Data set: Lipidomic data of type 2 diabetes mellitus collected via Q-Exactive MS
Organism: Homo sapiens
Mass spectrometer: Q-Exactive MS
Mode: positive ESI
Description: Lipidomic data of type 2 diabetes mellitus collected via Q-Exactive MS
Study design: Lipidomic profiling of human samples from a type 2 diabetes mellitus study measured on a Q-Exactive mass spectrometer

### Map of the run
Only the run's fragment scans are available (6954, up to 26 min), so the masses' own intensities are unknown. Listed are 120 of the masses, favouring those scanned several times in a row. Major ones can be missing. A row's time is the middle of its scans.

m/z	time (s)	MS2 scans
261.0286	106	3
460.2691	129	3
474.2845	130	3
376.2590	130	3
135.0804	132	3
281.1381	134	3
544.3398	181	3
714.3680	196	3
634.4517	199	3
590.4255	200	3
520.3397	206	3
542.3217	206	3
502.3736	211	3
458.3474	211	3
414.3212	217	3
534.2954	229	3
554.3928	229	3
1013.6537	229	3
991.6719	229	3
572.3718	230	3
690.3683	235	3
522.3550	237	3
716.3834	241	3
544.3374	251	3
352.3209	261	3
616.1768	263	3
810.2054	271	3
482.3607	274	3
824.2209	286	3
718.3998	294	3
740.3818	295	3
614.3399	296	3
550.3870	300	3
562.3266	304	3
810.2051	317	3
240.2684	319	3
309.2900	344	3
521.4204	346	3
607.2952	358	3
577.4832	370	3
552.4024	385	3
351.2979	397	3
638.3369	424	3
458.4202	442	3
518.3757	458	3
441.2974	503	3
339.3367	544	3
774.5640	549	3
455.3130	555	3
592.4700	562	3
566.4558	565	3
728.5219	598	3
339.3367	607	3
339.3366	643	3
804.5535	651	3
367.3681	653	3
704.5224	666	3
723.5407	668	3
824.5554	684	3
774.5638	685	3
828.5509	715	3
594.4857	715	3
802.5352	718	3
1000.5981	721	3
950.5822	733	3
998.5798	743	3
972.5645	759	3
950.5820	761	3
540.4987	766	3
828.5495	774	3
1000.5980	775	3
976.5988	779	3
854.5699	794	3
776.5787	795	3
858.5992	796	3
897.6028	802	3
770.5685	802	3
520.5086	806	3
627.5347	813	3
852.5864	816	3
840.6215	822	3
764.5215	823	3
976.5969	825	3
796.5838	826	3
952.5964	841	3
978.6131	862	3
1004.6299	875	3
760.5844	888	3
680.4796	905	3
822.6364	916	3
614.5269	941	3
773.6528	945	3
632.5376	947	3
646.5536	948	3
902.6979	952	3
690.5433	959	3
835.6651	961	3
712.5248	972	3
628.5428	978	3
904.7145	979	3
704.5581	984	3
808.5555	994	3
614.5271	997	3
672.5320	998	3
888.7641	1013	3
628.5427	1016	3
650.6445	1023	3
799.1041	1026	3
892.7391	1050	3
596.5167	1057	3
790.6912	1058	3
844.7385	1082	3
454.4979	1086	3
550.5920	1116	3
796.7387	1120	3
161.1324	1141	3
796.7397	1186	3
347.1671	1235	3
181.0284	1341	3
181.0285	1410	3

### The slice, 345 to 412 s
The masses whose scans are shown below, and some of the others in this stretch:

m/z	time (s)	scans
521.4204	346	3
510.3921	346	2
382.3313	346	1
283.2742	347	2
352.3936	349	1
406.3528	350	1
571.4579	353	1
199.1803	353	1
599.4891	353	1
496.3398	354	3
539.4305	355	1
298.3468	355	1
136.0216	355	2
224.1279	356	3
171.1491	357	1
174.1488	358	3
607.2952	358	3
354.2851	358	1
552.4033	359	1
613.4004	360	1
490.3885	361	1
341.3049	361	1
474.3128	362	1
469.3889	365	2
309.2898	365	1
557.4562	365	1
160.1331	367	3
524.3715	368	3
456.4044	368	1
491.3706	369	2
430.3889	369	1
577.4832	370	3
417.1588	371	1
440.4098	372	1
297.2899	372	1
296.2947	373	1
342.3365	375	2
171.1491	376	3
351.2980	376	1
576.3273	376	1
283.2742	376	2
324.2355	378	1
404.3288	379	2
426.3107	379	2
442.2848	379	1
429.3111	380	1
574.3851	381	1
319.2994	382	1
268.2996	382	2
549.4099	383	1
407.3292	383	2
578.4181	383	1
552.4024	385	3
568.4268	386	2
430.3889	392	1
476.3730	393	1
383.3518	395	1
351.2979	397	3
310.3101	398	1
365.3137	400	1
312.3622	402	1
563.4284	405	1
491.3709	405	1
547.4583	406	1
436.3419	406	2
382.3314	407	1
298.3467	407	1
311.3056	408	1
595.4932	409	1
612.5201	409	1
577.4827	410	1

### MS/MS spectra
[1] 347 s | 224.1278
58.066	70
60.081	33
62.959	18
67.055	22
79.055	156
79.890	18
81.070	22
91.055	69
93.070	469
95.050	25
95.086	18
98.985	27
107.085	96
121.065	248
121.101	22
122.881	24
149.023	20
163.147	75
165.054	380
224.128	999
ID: The ion is C12H18NO3+. (p = 1.00).
Ranked candidates for C12H18NO3 [M]+: tyrosine betaine, C[N+](C)(C)C(Cc1ccc(O)cc1)C(=O)O: 10%; C[N+](C)(C)CC(OC(=O)O)c1ccccc1 (in silico): 5%; not listed: 85%
Fragment ions: 58.066 = C3H8N+; 60.081 = C3H10N+; 67.055 = C5H7+; 79.055 = C6H7+; 81.070 = C6H9+; 91.055 = C7H7+; 93.070 = C7H9+; 95.050 = C6H7O+; 107.085 = C8H11+; 121.065 = C8H9O+; 121.101 = C9H13+; 165.054 = C9H9O3+ loss of C3H9N; 224.128 = C12H18NO3+ precursor

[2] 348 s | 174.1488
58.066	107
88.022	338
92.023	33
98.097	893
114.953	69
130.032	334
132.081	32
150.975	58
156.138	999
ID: The ion is C9H20NO2+. May be an in-source fragment. (p = 1.00).
Fragment ions: 58.066 = C3H8N+; 98.097 = C6H12N+ loss of C3H8O2; 156.138 = C9H18NO+ loss of H2O

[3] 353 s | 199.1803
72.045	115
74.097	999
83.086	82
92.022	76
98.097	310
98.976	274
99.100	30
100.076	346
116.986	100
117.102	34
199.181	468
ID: Ion C11H23N2O+, likely [M+H]+ of C11H22N2O; structure open. (p = 0.97).
Ranked candidates for C11H22N2O [M+H]+: 3-cyclohexyl-1,1-diethylurea, CCN(CC)C(=O)NC1CCCCC1: 14%; not listed: 86%
Fragment ions: 72.045 = C3H6NO+; 74.097 = C4H12N+; 83.086 = C6H11+; 98.097 = C6H12N+; 100.076 = C5H10NO+ loss of C6H13N; 199.181 = C11H23N2O+ precursor

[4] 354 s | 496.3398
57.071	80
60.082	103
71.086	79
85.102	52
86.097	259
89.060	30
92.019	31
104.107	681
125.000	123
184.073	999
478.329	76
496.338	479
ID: LPC 16:0, C24H50NO7P, [M+H]+; lysophosphatidylcholine by its class-specific fragments.
Fragment ions: 57.071 = C4H9+; 60.082 = C3H10N+; 71.086 = C5H11+; 85.102 = C6H13+; 86.097 = C5H12N+; 104.107 = C5H14NO+; 125.000 = C2H6O4P+; 184.073 = C5H15NO4P+; 478.329 = C24H49NO6P+ loss of H2O; 496.338 = C24H51NO7P+ precursor

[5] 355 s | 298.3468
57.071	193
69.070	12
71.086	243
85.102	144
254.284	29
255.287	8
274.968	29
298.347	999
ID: The ion is C20H44N+. (p = 1.00). Likely class: Organonitrogen compounds.
Fragment ions: 57.071 = C4H9+; 69.070 = C5H9+; 71.086 = C5H11+; 85.102 = C6H13+; 254.284 = C17H36N+ loss of C3H8; 298.347 = C20H44N+ precursor

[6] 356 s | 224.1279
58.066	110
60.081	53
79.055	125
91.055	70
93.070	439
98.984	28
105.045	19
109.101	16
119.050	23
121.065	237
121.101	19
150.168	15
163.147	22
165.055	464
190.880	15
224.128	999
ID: The ion is C12H18NO3+. (p = 1.00).
Ranked candidates for C12H18NO3 [M]+: tyrosine betaine, C[N+](C)(C)C(Cc1ccc(O)cc1)C(=O)O: 10%; C[N+](C)(C)CC(OC(=O)O)c1ccccc1 (in silico): 5%; not listed: 85%
Fragment ions: 58.066 = C3H8N+; 60.081 = C3H10N+; 79.055 = C6H7+; 91.055 = C7H7+; 93.070 = C7H9+; 119.050 = C8H7O+; 121.065 = C8H9O+; 121.101 = C9H13+; 165.055 = C9H9O3+ loss of C3H9N; 224.128 = C12H18NO3+ precursor

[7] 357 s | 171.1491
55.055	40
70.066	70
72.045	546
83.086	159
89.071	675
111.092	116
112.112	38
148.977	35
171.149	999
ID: Ion C9H19N2O+, likely [M+H]+ of C9H18N2O; structure open. (p = 0.92).
Ranked candidates for C9H18N2O [M+H]+: 3-Cyclohexyl-1,1-dimethylurea, CN(C)C(=O)NC1CCCCC1: 28%; not listed: 72%
Fragment ions: 55.055 = C4H7+; 70.066 = C4H8N+; 72.045 = C3H6NO+ loss of C6H13N; 83.086 = C6H11+ loss of C3H8N2O; 89.071 = C3H9N2O+ loss of C6H10; 111.092 = C6H11N2+ loss of C3H8O; 112.112 = C7H14N+ loss of C2H5NO; 171.149 = C9H19N2O+ precursor

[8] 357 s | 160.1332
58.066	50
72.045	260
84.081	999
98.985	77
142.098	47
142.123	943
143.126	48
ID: The ion is C8H18NO2+. (p = 1.00).
Fragment ions: 58.066 = C3H8N+; 72.045 = C3H6NO+ loss of C5H12O; 84.081 = C5H10N+ loss of C3H8O2; 142.123 = C8H16NO+ loss of H2O

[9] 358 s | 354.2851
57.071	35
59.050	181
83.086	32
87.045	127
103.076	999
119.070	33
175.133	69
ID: Ion C17H40NO6+, likely [M+NH4]+ of C17H36O6; structure open. (p = 0.94). Likely class: Organooxygen compounds.
Ranked candidates for C17H36O6 [M+NH4]+: CCCCOCCOCCOCOCCOCCOCCCC: 42%; not listed: 58%
Fragment ions: 59.050 = C3H7O+; 87.045 = C4H7O2+; 103.076 = C5H11O2+; 175.133 = C9H19O3+

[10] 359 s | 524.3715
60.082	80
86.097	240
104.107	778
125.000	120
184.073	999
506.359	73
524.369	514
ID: [M+H]+ of LPC 18:0, C26H54NO7P (rule-based lipid annotation). Branching and the place of the chain on the backbone are not determined.
Fragment ions: 60.082 = C3H10N+; 86.097 = C5H12N+; 104.107 = C5H14NO+; 125.000 = C2H6O4P+; 184.073 = C5H15NO4P+; 524.369 = C26H55NO7P+ precursor

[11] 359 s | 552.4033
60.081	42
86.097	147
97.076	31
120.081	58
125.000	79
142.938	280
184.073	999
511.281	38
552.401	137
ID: lysophosphatidylcholine; LPC 20:0; C28H58NO7P; [M+H]+. The spectrum gives chain length, not branching or attachment site.
Fragment ions: 60.081 = C3H10N+; 86.097 = C5H12N+; 120.081 = C8H10N+; 125.000 = C2H6O4P+; 184.073 = C5H15NO4P+; 552.401 = C28H59NO7P+ precursor

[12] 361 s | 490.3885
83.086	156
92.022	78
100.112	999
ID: The ion is C30H52NO4+. (p = 0.99). Likely class: Steroids and steroid derivatives.
Fragment ions: 83.086 = C6H11+; 100.112 = C6H14N+

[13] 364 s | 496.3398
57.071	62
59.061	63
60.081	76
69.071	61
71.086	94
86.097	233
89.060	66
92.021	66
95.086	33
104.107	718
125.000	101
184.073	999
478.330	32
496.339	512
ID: lysophosphatidylcholine; LPC 16:0; C24H50NO7P; [M+H]+.
Fragment ions: 57.071 = C4H9+; 60.081 = C3H10N+; 69.071 = C5H9+; 71.086 = C5H11+; 86.097 = C5H12N+; 104.107 = C5H14NO+; 125.000 = C2H6O4P+; 184.073 = C5H15NO4P+; 496.339 = C24H51NO7P+ precursor

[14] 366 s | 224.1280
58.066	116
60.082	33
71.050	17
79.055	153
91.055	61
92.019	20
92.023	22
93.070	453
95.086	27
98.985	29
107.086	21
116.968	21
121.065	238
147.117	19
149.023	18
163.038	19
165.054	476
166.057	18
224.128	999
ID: The ion is C12H18NO3+. (p = 1.00).
Ranked candidates for C12H18NO3 [M]+: tyrosine betaine, C[N+](C)(C)C(Cc1ccc(O)cc1)C(=O)O: 10%; C[N+](C)(C)CC(OC(=O)O)c1ccccc1 (in silico): 5%; not listed: 85%
Fragment ions: 58.066 = C3H8N+; 60.082 = C3H10N+; 79.055 = C6H7+; 91.055 = C7H7+; 93.070 = C7H9+; 95.086 = C7H11+; 107.086 = C8H11+; 121.065 = C8H9O+; 165.054 = C9H9O3+ loss of C3H9N; 224.128 = C12H18NO3+ precursor

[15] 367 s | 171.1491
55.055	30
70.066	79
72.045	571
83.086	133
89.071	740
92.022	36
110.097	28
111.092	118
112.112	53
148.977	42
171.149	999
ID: Ion C9H19N2O+, likely [M+H]+ of C9H18N2O; structure open. (p = 0.92).
Ranked candidates for C9H18N2O [M+H]+: 3-Cyclohexyl-1,1-dimethylurea, CN(C)C(=O)NC1CCCCC1: 28%; not listed: 72%
Fragment ions: 70.066 = C4H8N+; 72.045 = C3H6NO+ loss of C6H13N; 83.086 = C6H11+ loss of C3H8N2O; 89.071 = C3H9N2O+ loss of C6H10; 111.092 = C6H11N2+ loss of C3H8O; 112.112 = C7H14N+ loss of C2H5NO; 171.149 = C9H19N2O+ precursor

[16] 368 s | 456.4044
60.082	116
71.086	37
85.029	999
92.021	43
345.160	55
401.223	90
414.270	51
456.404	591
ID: Fragments are those of a acylcarnitine. Mass fits CAR 20:0, C27H53NO4, as [M+H]+.
Fragment ions: 60.082 = C3H10N+; 85.029 = C4H5O2+; 456.404 = C27H54NO4+ precursor

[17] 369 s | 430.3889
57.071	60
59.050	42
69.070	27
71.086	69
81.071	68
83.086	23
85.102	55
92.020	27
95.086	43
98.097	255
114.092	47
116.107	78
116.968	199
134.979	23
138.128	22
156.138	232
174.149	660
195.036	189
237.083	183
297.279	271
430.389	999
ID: Ion C25H52NO4+, likely [M+H]+ of C25H51NO4; structure open. (p = 0.93). Likely class: Fatty Acyls.
Ranked candidates for C25H51NO4 [M+H]+: CCCCCCCCCCCCCCCC(=O)OC(C)CN(CC(C)O)CC(C)O (in silico): 19%; not listed: 81%
Fragment ions: 57.071 = C4H9+; 59.050 = C3H7O+; 69.070 = C5H9+; 71.086 = C5H11+; 81.071 = C6H9+; 85.102 = C6H13+; 95.086 = C7H11+; 98.097 = C6H12N+; 114.092 = C6H12NO+; 116.107 = C6H14NO+; 156.138 = C9H18NO+; 174.149 = C9H20NO2+; 430.389 = C25H52NO4+ precursor

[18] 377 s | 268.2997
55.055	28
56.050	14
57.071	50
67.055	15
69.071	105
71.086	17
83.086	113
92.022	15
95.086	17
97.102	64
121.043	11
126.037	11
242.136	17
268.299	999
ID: The ion is C18H38N+. (p = 1.00). Likely class: Harmala alkaloids.
Fragment ions: 55.055 = C4H7+; 56.050 = C3H6N+; 57.071 = C4H9+; 67.055 = C5H7+; 69.071 = C5H9+; 71.086 = C5H11+; 83.086 = C6H11+; 95.086 = C7H11+; 97.102 = C7H13+; 268.299 = C18H38N+ precursor

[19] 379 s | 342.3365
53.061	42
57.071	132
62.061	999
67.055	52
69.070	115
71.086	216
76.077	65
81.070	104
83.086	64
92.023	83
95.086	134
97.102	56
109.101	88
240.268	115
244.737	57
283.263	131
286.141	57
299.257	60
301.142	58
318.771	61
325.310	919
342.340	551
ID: NAE 19:0, C21H43NO2, [M+H]+; N-acylethanolamine by its class-specific fragments.
Fragment ions: 57.071 = C4H9+; 62.061 = C2H8NO+; 67.055 = C5H7+; 69.070 = C5H9+; 71.086 = C5H11+; 76.077 = C3H10NO+; 81.070 = C6H9+; 83.086 = C6H11+; 95.086 = C7H11+; 97.102 = C7H13+; 109.101 = C8H13+; 283.263 = C18H35O2+ loss of C3H9N; 325.310 = C21H41O2+ loss of NH3; 342.340 = C21H44NO2+ precursor

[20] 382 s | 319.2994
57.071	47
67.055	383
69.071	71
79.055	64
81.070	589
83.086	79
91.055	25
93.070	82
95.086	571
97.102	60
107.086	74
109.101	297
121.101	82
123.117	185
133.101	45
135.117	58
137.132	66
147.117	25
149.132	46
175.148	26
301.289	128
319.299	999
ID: The ion is C22H39O+. (p = 1.00). Likely class: Fatty Acyls.
Fragment ions: 57.071 = C4H9+; 67.055 = C5H7+; 69.071 = C5H9+; 79.055 = C6H7+; 81.070 = C6H9+; 83.086 = C6H11+; 91.055 = C7H7+; 93.070 = C7H9+; 95.086 = C7H11+; 97.102 = C7H13+; 107.086 = C8H11+; 109.101 = C8H13+; 121.101 = C9H13+; 123.117 = C9H15+; 133.101 = C10H13+; 135.117 = C10H15+; 137.132 = C10H17+; 147.117 = C11H15+; 149.132 = C11H17+; 175.148 = C13H19+; 301.289 = C22H37+ loss of H2O; 319.299 = C22H39O+ precursor

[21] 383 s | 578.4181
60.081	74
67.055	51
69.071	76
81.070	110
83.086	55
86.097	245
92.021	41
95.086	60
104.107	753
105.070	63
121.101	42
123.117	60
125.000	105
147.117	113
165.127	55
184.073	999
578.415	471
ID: LPC 22:1, C30H60NO7P, [M+H]+; lysophosphatidylcholine by its class-specific fragments.
Fragment ions: 60.081 = C3H10N+; 67.055 = C5H7+; 69.071 = C5H9+; 81.070 = C6H9+; 83.086 = C6H11+; 86.097 = C5H12N+; 95.086 = C7H11+; 104.107 = C5H14NO+; 105.070 = C8H9+; 121.101 = C9H13+; 123.117 = C9H15+; 125.000 = C2H6O4P+; 147.117 = C11H15+; 165.127 = C11H17O+; 184.073 = C5H15NO4P+; 578.415 = C30H61NO7P+ precursor

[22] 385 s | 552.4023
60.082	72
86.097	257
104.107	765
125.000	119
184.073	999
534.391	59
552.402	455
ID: [M+H]+ of LPC 20:0, C28H58NO7P (rule-based lipid annotation).
Fragment ions: 60.082 = C3H10N+; 86.097 = C5H12N+; 104.107 = C5H14NO+; 125.000 = C2H6O4P+; 184.073 = C5H15NO4P+; 552.402 = C28H59NO7P+ precursor

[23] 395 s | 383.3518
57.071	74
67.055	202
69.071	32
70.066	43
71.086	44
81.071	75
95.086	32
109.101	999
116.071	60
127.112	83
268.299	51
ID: Ion C24H47O3+, likely [M+H]+ of C24H46O3; structure open. (p = 0.91). Likely class: Fatty Acyls.
Fragment ions: 57.071 = C4H9+; 67.055 = C5H7+; 71.086 = C5H11+; 81.071 = C6H9+; 109.101 = C8H13+; 127.112 = C8H15O+

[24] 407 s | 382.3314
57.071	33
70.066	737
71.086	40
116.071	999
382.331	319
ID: Ion C23H44NO3+, likely [M+H]+ of C23H43NO3; structure open. (p = 0.94). Likely class: Carboxylic acids and derivatives.
Ranked candidates for C23H43NO3 [M+H]+: N-Stearoyl proline, CCCCCCCCCCCCCCCCCC(=O)N1CCCC1C(=O)O: 43%; not listed: 57%
Fragment ions: 70.066 = C4H8N+; 71.086 = C5H11+; 116.071 = C5H10NO2+; 382.331 = C23H44NO3+ precursor

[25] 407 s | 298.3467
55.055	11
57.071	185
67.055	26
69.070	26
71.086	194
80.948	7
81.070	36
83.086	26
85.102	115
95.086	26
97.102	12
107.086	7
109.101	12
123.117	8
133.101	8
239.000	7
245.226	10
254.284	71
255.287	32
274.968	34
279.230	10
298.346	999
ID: The ion is C20H44N+. (p = 0.96).
Fragment ions: 55.055 = C4H7+; 57.071 = C4H9+; 69.070 = C5H9+; 71.086 = C5H11+; 83.086 = C6H11+; 85.102 = C6H13+; 97.102 = C7H13+; 254.284 = C17H36N+ loss of C3H8; 298.346 = C20H44N+ precursor

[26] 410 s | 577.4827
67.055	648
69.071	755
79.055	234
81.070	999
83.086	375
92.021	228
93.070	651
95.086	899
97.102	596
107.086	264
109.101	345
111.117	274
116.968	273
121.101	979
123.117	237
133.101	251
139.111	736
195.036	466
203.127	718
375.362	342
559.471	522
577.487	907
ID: The ion is C36H65O5+. (p = 0.94). Likely class: Fatty Acyls.
Fragment ions: 67.055 = C5H7+; 69.071 = C5H9+; 79.055 = C6H7+; 81.070 = C6H9+; 83.086 = C6H11+; 93.070 = C7H9+; 95.086 = C7H11+; 97.102 = C7H13+; 107.086 = C8H11+; 109.101 = C8H13+; 111.117 = C8H15+; 121.101 = C9H13+; 123.117 = C9H15+; 133.101 = C10H13+; 139.111 = C9H15O+; 203.127 = C10H19O4+; 375.362 = C26H47O+; 577.487 = C36H65O5+ precursor

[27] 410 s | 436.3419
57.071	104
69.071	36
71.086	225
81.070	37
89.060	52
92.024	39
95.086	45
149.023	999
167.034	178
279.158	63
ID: Ion C26H46NO4+, likely [M+NH4]+ of C26H42O4; structure open. (p = 0.90). Likely class: Benzene and substituted derivatives.
Ranked candidates for C26H42O4 [M+NH4]+: Dinonyl phthalate, CCCCCCCCCOC(=O)c1ccccc1C(=O)OCCCCCCCCC: 11%; Octyl decyl phthalate, CCCCCCCCCCOC(=O)c1ccccc1C(=O)OCCCCCCCC: 5%; 1-O-heptyl 2-O-undecyl benzene-1,2-dicarboxylate, CCCCCCCCCCCOC(=O)c1ccccc1C(=O)OCCCCCCC: 4%; bis(2-ethylheptyl) benzene-1,2-dicarboxylate, CCCCCC(CC)COC(=O)c1ccccc1C(=O)OCC(CC)CCCCC: 3%; not listed: 77%
Fragment ions: 57.071 = C4H9+; 71.086 = C5H11+; 95.086 = C7H11+; 149.023 = C8H5O3+; 167.034 = C8H7O4+

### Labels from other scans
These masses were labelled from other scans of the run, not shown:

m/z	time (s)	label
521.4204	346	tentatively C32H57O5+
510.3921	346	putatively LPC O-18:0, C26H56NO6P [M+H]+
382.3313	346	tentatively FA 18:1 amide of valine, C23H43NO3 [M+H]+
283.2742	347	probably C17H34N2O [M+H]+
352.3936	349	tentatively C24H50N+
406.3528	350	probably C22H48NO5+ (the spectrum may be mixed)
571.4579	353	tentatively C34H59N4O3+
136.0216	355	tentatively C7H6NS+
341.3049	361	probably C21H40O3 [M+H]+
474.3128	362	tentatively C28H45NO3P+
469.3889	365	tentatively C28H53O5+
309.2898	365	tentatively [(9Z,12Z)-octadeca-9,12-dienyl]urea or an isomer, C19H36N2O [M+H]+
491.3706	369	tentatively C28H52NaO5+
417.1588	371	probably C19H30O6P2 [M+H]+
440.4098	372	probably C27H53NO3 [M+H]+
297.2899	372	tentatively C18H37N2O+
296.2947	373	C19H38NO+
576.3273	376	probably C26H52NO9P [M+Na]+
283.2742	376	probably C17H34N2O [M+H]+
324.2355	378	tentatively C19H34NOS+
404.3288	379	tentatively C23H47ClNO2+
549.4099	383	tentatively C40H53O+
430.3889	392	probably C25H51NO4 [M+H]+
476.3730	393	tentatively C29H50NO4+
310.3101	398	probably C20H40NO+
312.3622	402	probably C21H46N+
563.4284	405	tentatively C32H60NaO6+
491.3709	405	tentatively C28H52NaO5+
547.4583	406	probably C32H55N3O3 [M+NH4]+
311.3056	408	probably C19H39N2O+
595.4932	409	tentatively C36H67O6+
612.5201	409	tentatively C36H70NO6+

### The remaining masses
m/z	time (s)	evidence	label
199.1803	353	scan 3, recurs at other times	probably C11H22N2O [M+H]+ (perhaps background, or a peak's tail)
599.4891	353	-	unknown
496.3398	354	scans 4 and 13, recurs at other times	LPC 16:0, C24H50NO7P [M+H]+ (perhaps background, or a peak's tail)
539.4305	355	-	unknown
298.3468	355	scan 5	C20H44N+
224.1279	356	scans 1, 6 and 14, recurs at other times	C12H18NO3+ (perhaps background, or a peak's tail)
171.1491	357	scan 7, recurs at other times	probably C9H18N2O [M+H]+ (perhaps background, or a peak's tail)
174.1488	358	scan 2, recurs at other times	C9H20NO2+ (perhaps background, or a peak's tail)
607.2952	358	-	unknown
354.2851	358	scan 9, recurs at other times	probably C17H36O6 [M+NH4]+ (perhaps background, or a peak's tail)
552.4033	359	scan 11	LPC 20:0, C28H58NO7P [M+H]+
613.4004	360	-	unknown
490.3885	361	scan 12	C30H52NO4+
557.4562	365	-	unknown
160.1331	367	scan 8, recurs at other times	C8H18NO2+ (perhaps background, or a peak's tail)
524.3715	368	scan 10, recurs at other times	LPC 18:0, C26H54NO7P [M+H]+ (perhaps background, or a peak's tail)
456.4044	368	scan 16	CAR 20:0, C27H53NO4 [M+H]+
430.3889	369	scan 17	probably C25H51NO4 [M+H]+
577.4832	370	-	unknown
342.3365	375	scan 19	NAE 19:0, C21H43NO2 [M+H]+
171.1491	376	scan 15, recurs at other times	probably C9H18N2O [M+H]+ (perhaps background, or a peak's tail)
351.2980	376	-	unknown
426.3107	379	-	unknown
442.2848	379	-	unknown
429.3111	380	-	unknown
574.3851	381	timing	probably [M+Na]+ of the molecule that gives 552.4024 (LPC 20:0)
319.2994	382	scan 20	C22H39O+
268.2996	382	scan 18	C18H38N+
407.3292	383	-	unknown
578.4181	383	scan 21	LPC 22:1, C30H60NO7P [M+H]+
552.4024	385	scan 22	LPC 20:0, C28H58NO7P [M+H]+
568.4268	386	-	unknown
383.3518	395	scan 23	probably C24H46O3 [M+H]+
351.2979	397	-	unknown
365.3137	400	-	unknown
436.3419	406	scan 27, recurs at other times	probably C26H42O4 [M+NH4]+ (perhaps background, or a peak's tail)
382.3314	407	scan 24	probably C23H43NO3 [M+H]+
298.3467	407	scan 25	C20H44N+
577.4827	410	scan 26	C36H65O5+

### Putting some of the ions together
- At 385 s, 2 masses probably come from one molecule, LPC 20:0 (C28H58NO7P): 552.4024 [M+H]+ and 574.3851 [M+Na]+.